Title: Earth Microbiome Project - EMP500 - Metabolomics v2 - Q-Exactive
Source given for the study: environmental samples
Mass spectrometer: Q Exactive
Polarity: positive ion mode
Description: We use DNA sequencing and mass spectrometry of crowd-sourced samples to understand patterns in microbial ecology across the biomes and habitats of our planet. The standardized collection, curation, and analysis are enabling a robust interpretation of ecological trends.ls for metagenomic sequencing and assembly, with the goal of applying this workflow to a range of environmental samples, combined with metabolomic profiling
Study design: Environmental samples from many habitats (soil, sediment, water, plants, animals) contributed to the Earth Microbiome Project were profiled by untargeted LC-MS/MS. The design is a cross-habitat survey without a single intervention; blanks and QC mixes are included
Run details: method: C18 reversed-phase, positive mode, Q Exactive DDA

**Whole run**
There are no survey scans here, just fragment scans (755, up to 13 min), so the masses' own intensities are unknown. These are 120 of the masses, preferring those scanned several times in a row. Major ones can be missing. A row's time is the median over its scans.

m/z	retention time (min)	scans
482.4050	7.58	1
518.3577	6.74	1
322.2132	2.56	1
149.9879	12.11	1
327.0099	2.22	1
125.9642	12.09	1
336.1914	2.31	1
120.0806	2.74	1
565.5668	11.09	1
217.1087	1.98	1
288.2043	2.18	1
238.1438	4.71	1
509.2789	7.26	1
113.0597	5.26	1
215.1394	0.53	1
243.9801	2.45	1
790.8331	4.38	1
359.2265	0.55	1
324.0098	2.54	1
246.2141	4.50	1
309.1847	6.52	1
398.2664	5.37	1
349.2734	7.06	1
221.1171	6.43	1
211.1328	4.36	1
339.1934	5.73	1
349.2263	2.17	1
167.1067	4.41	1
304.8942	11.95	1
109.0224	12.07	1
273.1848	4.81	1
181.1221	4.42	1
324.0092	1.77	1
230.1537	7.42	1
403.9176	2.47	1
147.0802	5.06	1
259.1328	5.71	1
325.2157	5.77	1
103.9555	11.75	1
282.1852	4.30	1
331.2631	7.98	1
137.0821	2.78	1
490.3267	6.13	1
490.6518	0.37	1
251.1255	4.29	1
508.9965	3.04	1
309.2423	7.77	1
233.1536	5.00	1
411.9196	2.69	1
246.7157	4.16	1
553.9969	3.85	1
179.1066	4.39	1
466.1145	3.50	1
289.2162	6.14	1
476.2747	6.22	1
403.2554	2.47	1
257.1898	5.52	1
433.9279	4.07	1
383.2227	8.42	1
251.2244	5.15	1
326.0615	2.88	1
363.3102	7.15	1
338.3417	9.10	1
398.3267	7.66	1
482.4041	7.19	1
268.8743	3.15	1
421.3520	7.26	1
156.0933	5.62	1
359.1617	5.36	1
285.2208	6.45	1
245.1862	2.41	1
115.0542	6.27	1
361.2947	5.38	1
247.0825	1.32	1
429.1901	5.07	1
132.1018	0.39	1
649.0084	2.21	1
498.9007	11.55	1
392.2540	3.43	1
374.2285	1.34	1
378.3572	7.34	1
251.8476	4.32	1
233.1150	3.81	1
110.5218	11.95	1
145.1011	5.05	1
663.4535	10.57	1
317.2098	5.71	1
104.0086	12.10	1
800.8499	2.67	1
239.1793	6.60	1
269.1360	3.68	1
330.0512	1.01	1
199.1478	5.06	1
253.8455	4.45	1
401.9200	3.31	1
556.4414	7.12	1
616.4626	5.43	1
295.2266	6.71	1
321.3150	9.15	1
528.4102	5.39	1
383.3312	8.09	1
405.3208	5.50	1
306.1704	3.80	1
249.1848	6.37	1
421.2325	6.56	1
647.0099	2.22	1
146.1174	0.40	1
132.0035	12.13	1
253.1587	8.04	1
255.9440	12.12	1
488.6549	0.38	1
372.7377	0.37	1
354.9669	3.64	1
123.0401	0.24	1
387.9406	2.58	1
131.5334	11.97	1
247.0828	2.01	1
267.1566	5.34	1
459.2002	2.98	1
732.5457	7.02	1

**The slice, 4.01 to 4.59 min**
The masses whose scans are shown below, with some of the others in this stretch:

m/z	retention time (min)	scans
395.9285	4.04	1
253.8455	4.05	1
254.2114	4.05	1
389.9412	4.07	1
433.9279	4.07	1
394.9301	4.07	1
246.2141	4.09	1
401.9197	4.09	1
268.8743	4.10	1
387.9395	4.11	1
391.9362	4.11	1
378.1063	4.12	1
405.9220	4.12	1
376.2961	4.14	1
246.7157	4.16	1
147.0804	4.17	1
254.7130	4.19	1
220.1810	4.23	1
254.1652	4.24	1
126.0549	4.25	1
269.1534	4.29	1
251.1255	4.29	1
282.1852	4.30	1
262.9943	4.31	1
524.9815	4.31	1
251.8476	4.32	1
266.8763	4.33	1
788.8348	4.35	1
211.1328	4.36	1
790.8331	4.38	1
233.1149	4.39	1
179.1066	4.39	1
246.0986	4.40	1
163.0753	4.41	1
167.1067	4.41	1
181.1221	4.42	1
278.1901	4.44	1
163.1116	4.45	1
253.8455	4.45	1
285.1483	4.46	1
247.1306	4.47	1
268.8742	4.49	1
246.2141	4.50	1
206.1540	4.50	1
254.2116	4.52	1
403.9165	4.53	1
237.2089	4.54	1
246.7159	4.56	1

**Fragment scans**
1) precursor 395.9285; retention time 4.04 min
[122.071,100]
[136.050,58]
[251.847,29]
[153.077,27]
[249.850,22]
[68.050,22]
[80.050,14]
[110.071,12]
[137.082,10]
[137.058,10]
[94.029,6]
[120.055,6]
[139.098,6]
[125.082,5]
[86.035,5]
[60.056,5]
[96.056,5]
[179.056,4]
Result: By mass alone: 153.077 C6H9N4O+, 139.098 C6H11N4+, 137.082 C6H9N4+, 125.082 C5H9N4+, 122.071 C6H8N3+, 120.055 C6H6N3+, 110.071 C5H8N3+, 94.029 C5H4NO+, 80.050 C5H6N+, 68.050 C4H6N+.

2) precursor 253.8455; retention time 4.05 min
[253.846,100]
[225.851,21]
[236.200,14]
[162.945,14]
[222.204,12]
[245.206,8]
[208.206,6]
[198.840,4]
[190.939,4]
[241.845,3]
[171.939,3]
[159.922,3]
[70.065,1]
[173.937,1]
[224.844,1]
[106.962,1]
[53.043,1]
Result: Likely inorganic or metal-containing ion. Confidence 0.80.

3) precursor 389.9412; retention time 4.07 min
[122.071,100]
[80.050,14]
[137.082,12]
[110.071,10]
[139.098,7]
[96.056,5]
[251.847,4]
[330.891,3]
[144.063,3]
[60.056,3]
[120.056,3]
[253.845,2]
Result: By mass alone: 139.098 C6H11N4+, 137.082 C6H9N4+, 122.071 C6H8N3+, 110.071 C5H8N3+, 96.056 C4H6N3+, 80.050 C5H6N+.

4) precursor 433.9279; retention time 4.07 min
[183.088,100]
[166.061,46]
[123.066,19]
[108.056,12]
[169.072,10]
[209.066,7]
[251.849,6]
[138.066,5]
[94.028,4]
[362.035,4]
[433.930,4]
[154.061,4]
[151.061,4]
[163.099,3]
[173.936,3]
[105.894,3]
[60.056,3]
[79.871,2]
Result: By mass alone: 169.072 C6H9N4O2+, 138.066 C6H8N3O+, 123.066 C5H7N4+, 108.056 C5H6N3+.

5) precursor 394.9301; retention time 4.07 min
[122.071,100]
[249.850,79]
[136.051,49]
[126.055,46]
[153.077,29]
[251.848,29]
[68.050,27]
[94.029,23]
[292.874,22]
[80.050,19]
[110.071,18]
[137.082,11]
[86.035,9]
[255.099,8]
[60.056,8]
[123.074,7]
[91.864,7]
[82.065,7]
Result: By mass alone: 153.077 C6H9N4O+, 137.082 C6H9N4+, 126.055 C6H8NO2+, 122.071 C6H8N3+, 110.071 C5H8N3+, 94.029 C5H4NO+, 82.065 C5H8N+, 80.050 C5H6N+, 68.050 C4H6N+.

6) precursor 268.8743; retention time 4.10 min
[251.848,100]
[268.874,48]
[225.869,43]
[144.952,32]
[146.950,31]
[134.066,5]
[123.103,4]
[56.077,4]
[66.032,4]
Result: Likely inorganic or metal-containing ion. Confidence 0.80.

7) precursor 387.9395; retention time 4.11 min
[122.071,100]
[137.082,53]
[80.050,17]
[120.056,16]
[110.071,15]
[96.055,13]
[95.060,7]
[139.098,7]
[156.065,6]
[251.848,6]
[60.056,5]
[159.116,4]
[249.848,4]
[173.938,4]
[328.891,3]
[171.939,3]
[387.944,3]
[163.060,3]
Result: [M+H]+ of C11H11Br2N5O; best candidate, uncertain: Oroidin - CASMI2016 Category 1 - Challenge 7, Nc1nc(C=CCNC(=O)c2cc(Br)c(Br)[nH]2)c[nH]1. Confidence 0.53.
Ranked candidates for C11H11Br2N5O [M+H]+:
- Oroidin - CASMI2016 Category 1 - Challenge 7, Nc1nc(C=CCNC(=O)c2cc(Br)c(Br)[nH]2)c[nH]1 (0.53)
- Nc1ncc(CC2CN=C(c3cc(Br)c(Br)[nH]3)O2)[nH]1 (0.10)
- NCC=Cc1c[nH]c(NC(=O)c2cc(Br)c(Br)[nH]2)n1 (0.09)
- Nc1ncc(C2CCN=C(c3c[nH]c(Br)c3Br)O2)[nH]1 (0.08)
- Nc1ncc(C2CCNC(=O)c3cc(Br)c(Br)n32)[nH]1 (0.07)
- other (0.13)
Peak formulas, by exact mass:
- 387.944 C11H12Br2N5O+ (precursor)
- 139.098 C6H11N4+
- 137.082 C6H9N4+
- 122.071 C6H8N3+
- 120.056 C6H6N3+
- 110.071 C5H8N3+
- 96.055 C4H6N3+
- 95.060 C5H7N2+
- 80.050 C5H6N+

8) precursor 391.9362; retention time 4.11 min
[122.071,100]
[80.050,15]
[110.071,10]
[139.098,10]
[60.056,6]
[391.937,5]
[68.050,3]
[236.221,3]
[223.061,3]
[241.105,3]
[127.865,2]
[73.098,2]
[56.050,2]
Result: By mass alone: 139.098 C6H11N4+, 122.071 C6H8N3+, 110.071 C5H8N3+, 80.050 C5H6N+.

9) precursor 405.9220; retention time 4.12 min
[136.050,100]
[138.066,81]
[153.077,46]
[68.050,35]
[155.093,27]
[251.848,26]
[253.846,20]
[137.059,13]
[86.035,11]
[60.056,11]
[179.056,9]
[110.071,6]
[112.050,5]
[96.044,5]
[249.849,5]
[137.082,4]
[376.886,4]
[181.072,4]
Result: By mass alone: 155.093 C6H11N4O+, 153.077 C6H9N4O+, 138.066 C6H8N3O+, 112.050 C4H6N3O+, 110.071 C5H8N3+, 96.044 C5H6NO+, 68.050 C4H6N+.

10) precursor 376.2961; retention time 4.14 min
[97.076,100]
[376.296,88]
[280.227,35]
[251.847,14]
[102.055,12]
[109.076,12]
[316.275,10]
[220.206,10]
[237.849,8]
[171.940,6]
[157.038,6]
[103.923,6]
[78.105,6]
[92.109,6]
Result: Ion formula probably C22H38N3O2+. Confidence 0.65.
Peak formulas, by exact mass:
- 376.296 C22H38N3O2+ (precursor)
- 316.275 C20H34N3+ (loss of C2H4O2)
- 280.227 C17H30NO2+ (loss of C5H8N2)
- 220.206 C15H26N+ (loss of C7H12N2O2)
- 109.076 C6H9N2+
- 102.055 C4H8NO2+
- 97.076 C5H9N2+

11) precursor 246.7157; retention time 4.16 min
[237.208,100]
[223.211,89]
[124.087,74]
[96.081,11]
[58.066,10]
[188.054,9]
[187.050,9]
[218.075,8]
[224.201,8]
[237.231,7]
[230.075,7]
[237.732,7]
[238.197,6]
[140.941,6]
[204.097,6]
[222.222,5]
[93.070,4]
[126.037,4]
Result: Unknown.

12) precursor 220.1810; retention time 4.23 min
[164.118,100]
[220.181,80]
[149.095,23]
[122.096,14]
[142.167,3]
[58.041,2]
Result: Ion formula C13H22N3+; adduct and structure open. Confidence 0.97.
Peak formulas, by exact mass:
- 220.181 C13H22N3+ (precursor)
- 164.118 C9H14N3+ (loss of C4H8)
- 149.095 C8H11N3+•
- 122.096 C8H12N+ (loss of C5H10N2)

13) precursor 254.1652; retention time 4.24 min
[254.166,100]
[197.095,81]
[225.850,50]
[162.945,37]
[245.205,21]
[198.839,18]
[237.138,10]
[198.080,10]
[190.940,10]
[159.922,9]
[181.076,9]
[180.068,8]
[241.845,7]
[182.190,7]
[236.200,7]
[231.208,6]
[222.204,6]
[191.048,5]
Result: Ion formula C16H20N3+; adduct and structure open.

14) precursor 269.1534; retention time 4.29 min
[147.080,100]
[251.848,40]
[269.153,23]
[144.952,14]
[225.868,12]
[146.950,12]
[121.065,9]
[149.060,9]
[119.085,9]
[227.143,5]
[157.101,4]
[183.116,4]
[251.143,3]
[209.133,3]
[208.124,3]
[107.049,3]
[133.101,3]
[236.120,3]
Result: Ion formula C18H21O2+; adduct and structure open. Confidence 0.99.
Peak formulas, by exact mass:
- 269.153 C18H21O2+ (precursor)
- 227.143 C16H19O+ (loss of C2H2O)
- 157.101 C12H13+ (loss of C6H8O2)
- 149.060 C9H9O2+ (loss of C9H12)
- 147.080 C10H11O+ (loss of C8H10O)
- 121.065 C8H9O+ (loss of C10H12O)
- 119.085 C9H11+ (loss of C9H10O2)

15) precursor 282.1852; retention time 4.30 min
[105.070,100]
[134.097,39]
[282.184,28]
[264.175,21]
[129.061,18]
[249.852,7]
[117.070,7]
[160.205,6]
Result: Ion C19H24NO+, likely [M+H]+ of C19H23NO; structure open. Confidence 0.99.
Ranked candidates for C19H23NO [M+H]+:
- 4-phenyl-1-(2-phenylethyl)piperidin-4-ol, OC1(c2ccccc2)CCN(CCc2ccccc2)CC1 (0.12)
- other (0.88)
Peak formulas, by exact mass:
- 282.184 C19H24NO+ (precursor)
- 264.175 C19H22N+ (loss of H2O)
- 134.097 C9H12N+ (loss of C10H12O)
- 117.070 C9H9+ (loss of C10H15NO)
- 105.070 C8H9+ (loss of C11H15NO)

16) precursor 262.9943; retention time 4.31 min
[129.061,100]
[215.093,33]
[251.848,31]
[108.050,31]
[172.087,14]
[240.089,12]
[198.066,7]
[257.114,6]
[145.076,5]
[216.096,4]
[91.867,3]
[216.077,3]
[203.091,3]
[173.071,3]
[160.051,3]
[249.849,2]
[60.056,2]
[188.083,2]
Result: Unassigned.

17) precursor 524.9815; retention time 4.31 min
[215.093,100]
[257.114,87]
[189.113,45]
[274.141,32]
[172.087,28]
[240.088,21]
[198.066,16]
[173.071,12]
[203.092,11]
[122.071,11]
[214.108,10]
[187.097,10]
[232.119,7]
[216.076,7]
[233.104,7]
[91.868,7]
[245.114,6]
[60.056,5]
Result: By mass alone: 172.087 C10H10N3+, 122.071 C6H8N3+.

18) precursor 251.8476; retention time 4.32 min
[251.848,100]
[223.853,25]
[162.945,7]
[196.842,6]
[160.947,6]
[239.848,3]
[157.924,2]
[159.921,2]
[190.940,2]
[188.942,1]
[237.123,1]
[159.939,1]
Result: Likely inorganic or metal-containing ion. Confidence 0.80.

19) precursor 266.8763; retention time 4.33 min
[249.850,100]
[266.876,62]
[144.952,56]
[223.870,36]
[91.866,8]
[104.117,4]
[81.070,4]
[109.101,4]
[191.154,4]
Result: Ion C5H5Br2N2O+, likely [M+H]+ of C5H4Br2N2O; structure open. Confidence 0.99. Class: Carboxylic acids and derivatives.
Ranked candidates for C5H4Br2N2O [M+H]+:
- 4,5-dibromo-1h-pyrrole-2-carboxamide, NC(=O)c1cc(Br)c(Br)[nH]1 (0.22)
- dibromopyrrole-2-carboxamide, NC(=O)c1[nH]cc(Br)c1Br (0.13)
- other (0.65)
Peak formulas, by exact mass:
- 266.876 C5H5Br2N2O+ (precursor)
- 249.850 C5H2Br2NO+ (loss of NH3)
- 223.870 C4H4Br2N+ (loss of HNCO)

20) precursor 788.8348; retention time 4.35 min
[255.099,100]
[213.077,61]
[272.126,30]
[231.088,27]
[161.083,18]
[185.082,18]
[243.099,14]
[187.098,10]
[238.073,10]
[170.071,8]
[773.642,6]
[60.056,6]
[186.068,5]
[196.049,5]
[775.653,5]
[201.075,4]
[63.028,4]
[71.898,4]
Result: By mass alone: 170.071 C10H8N3+, 161.083 C8H9N4+.

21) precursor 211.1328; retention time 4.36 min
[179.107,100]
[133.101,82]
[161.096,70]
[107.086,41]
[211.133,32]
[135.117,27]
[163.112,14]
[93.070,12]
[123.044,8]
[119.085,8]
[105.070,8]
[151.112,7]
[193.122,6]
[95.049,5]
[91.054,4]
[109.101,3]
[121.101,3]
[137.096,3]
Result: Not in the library, but it fragments like Loliolide (CC1(C)CC(O)CC2(C)OC(=O)C=C12) offset by +14.0157 = +CH2. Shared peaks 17, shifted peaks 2. Formula C12H18O3, [M+H]+. Suggests one more CH2 (methylated form or homolog).
Peak formulas, by exact mass:
- 211.133 C12H19O3+ (precursor)
- 193.122 C12H17O2+ (loss of H2O)
- 179.107 C11H15O2+ (loss of CH4O)
- 161.096 C11H13O+
- 151.112 C10H15O+ (loss of C2H4O2)
- 137.096 C9H13O+ (loss of C3H6O2)
- 135.117 C10H15+ (loss of C2H4O3)
- 133.101 C10H13+ (loss of C2H6O3)
- 123.044 C7H7O2+ (loss of C5H12O)
- 121.101 C9H13+ (loss of C3H6O3)
- 119.085 C9H11+ (loss of C3H8O3)
- 109.101 C8H13+ (loss of C4H6O3)
- 107.086 C8H11+ (loss of C4H8O3)
- 105.070 C8H9+ (loss of C4H10O3)
- 95.049 C6H7O+ (loss of C6H12O2)
- 93.070 C7H9+ (loss of C5H10O3)
- 91.054 C7H7+ (loss of C5H12O3)

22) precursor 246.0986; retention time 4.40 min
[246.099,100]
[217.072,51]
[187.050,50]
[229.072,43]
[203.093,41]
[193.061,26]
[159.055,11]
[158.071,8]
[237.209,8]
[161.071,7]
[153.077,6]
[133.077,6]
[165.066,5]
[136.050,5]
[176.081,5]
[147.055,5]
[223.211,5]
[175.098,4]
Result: [M+H]+ of C11H11N5O2; best candidate, uncertain: N=C1NC(=O)C(=C2CCNC(=O)c3[nH]ccc32)N1. Confidence 0.58.
Ranked candidates for C11H11N5O2 [M+H]+:
- N=C1NC(=O)C(=C2CCNC(=O)c3[nH]ccc32)N1 (0.58)
- NC1=NC(=C2CNC(=O)c3[nH]ccc3C2)C(=O)N1 (0.06)
- other (0.36)
Peak formulas, by exact mass:
- 246.099 C11H12N5O2+ (precursor)
- 229.072 C11H9N4O2+ (loss of NH3)
- 217.072 C10H9N4O2+ (loss of CH3N)
- 203.093 C10H11N4O+ (loss of HNCO)
- 187.050 C10H7N2O2+ (loss of CH5N3)
- 176.081 C9H10N3O+ (loss of C2H2N2O)
- 175.098 C9H11N4+ (loss of C2HNO2)
- 165.066 C8H9N2O2+ (loss of C3H3N3)
- 161.071 C9H9N2O+ (loss of C2H3N3O)
- 159.055 C9H7N2O+ (loss of C2H5N3O)
- 158.071 C9H8N3+ (loss of C2H4N2O2)
- 153.077 C6H9N4O+ (loss of C5H3NO)
- 147.055 C8H7N2O+ (loss of C3H5N3O)
- 136.050 C6H6N3O+ (loss of C5H6N2O)
- 133.077 C8H9N2+ (loss of C3H3N3O2)

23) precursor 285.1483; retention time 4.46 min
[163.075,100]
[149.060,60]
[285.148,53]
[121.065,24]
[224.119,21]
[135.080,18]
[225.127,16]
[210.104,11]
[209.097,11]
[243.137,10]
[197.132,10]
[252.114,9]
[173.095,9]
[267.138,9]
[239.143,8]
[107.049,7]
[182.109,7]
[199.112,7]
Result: Ion formula C18H21O3+; adduct and structure open. Confidence 1.00.
Peak formulas, by exact mass:
- 285.148 C18H21O3+ (precursor)
- 267.138 C18H19O2+ (loss of H2O)
- 239.143 C17H19O+ (loss of CH2O2)
- 225.127 C16H17O+ (loss of C2H4O2)
- 224.119 C16H16O+•
- 210.104 C15H14O+•
- 209.097 C15H13O+ (loss of C3H8O2)
- 199.112 C14H15O+ (loss of C4H6O2)
- 197.132 C15H17+ (loss of C3H4O3)
- 163.075 C10H11O2+ (loss of C8H10O)
- 149.060 C9H9O2+ (loss of C9H12O)
- 135.080 C9H11O+ (loss of C9H10O2)
- 121.065 C8H9O+ (loss of C10H12O2)
- 107.049 C7H7O+ (loss of C11H14O2)

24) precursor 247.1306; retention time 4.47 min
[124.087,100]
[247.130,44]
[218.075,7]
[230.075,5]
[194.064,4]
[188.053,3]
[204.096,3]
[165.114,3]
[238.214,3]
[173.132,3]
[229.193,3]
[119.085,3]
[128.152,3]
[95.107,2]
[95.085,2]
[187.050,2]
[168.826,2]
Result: Ion C13H20NaO3+, likely [M+Na]+ of C13H20O3; structure open. Another ion of the same compound would help confirm this. Confidence 0.92.

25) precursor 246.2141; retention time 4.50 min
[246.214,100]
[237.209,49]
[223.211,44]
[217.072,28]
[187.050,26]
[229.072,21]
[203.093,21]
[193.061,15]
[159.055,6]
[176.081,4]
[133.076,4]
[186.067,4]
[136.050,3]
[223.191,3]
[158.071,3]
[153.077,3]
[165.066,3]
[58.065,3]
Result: No annotation.

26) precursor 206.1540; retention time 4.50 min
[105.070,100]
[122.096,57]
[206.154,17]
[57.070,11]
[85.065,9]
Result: Ion C13H20NO+, likely [M+H]+ of C13H19NO; structure open. Confidence 1.00. Class: Fatty Acyls.
Ranked candidates for C13H19NO [M+H]+:
- N-(2-phenylethyl)pentanamide, CCCCC(=O)NCCc1ccccc1 (0.19)
- 3-methyl-n-(2-phenylethyl)butanamide, CC(C)CC(=O)NCCc1ccccc1 (0.19)
- 2-Methylbutyric acid 2-phenylethylamide, CCC(C)C(=O)NCCc1ccccc1 (0.03)
- other (0.59)
Peak formulas, by exact mass:
- 206.154 C13H20NO+ (precursor)
- 122.096 C8H12N+ (loss of C5H8O)
- 105.070 C8H9+ (loss of C5H11NO)
- 85.065 C5H9O+ (loss of C8H11N)
- 57.070 C4H9+ (loss of C9H11NO)

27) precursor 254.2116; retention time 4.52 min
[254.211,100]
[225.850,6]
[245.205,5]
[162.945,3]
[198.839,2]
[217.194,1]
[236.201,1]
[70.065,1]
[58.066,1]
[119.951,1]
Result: Ion formula probably C15H28NO2+. This scan alone may not settle the call.

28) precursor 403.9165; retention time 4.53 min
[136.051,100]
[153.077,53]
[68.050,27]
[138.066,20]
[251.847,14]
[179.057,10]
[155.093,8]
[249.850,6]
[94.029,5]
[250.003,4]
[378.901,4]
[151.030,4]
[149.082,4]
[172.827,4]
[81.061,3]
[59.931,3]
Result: By mass alone: 155.093 C6H11N4O+, 153.077 C6H9N4O+, 138.066 C6H8N3O+, 68.050 C4H6N+.

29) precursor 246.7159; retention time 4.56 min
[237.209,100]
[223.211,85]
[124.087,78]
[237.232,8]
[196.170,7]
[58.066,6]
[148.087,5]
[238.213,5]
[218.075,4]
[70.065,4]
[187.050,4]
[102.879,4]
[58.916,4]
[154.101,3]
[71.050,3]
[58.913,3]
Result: Not annotated.

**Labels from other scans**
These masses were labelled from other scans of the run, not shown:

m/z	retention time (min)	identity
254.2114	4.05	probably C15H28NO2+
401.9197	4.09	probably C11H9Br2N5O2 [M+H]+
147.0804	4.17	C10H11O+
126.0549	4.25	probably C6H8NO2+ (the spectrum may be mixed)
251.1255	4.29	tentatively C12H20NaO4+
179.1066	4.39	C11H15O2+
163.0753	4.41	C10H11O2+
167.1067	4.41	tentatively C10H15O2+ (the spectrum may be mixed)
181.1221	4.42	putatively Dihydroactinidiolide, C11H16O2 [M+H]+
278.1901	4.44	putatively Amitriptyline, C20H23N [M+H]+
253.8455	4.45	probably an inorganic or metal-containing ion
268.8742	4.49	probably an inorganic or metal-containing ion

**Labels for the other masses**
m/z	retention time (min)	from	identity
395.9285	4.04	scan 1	unassigned
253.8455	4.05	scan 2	probably an inorganic or metal-containing ion
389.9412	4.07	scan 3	unassigned
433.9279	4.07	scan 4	unassigned
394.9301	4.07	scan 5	unassigned
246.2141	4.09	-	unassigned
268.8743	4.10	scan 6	probably an inorganic or metal-containing ion
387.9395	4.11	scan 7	tentatively Oroidin - CASMI2016 Category 1 - Challenge 7, C11H11Br2N5O [M+H]+
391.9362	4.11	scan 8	unassigned
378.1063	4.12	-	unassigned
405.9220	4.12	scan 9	unassigned
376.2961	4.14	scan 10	tentatively C22H38N3O2+
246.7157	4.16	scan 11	unassigned
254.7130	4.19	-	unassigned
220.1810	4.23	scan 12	C13H22N3+
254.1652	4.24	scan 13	probably C16H20N3+
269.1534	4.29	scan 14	C18H21O2+
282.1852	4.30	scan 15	probably C19H23NO [M+H]+
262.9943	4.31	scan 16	unassigned
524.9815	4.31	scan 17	unassigned
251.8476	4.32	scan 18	probably an inorganic or metal-containing ion
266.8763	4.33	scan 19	probably C5H4Br2N2O [M+H]+
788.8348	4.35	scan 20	unassigned
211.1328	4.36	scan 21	probably C12H18O3 [M+H]+
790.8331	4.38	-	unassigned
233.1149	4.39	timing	probably [M+Na]+ of the molecule that gives 211.1328 (C12H18O3)
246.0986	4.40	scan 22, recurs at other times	tentatively N=C1NC(=O)C(=C2CCNC(=O)c3[nH]ccc32)N1, C11H11N5O2 [M+H]+ (perhaps background, or a peak's tail)
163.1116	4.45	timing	probably [M+H-H2O]+ of the molecule that gives 181.1221 (putatively Dihydroactinidiolide)
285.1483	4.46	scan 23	C18H21O3+
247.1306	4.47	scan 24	probably C13H20O3 [M+Na]+
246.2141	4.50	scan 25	unassigned
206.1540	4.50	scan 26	probably C13H19NO [M+H]+
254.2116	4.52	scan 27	tentatively C15H28NO2+
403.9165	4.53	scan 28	unassigned
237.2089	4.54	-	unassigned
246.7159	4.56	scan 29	unassigned

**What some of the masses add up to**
- At 4.36 min, 2 masses probably come from one molecule, C12H18O3: 211.1328 [M+H]+ and 233.1149 [M+Na]+.
- At 4.42 min, 2 masses probably come from one molecule, putatively Dihydroactinidiolide (C11H16O2): 181.1221 [M+H]+ and 163.1116 [M+H-H2O]+.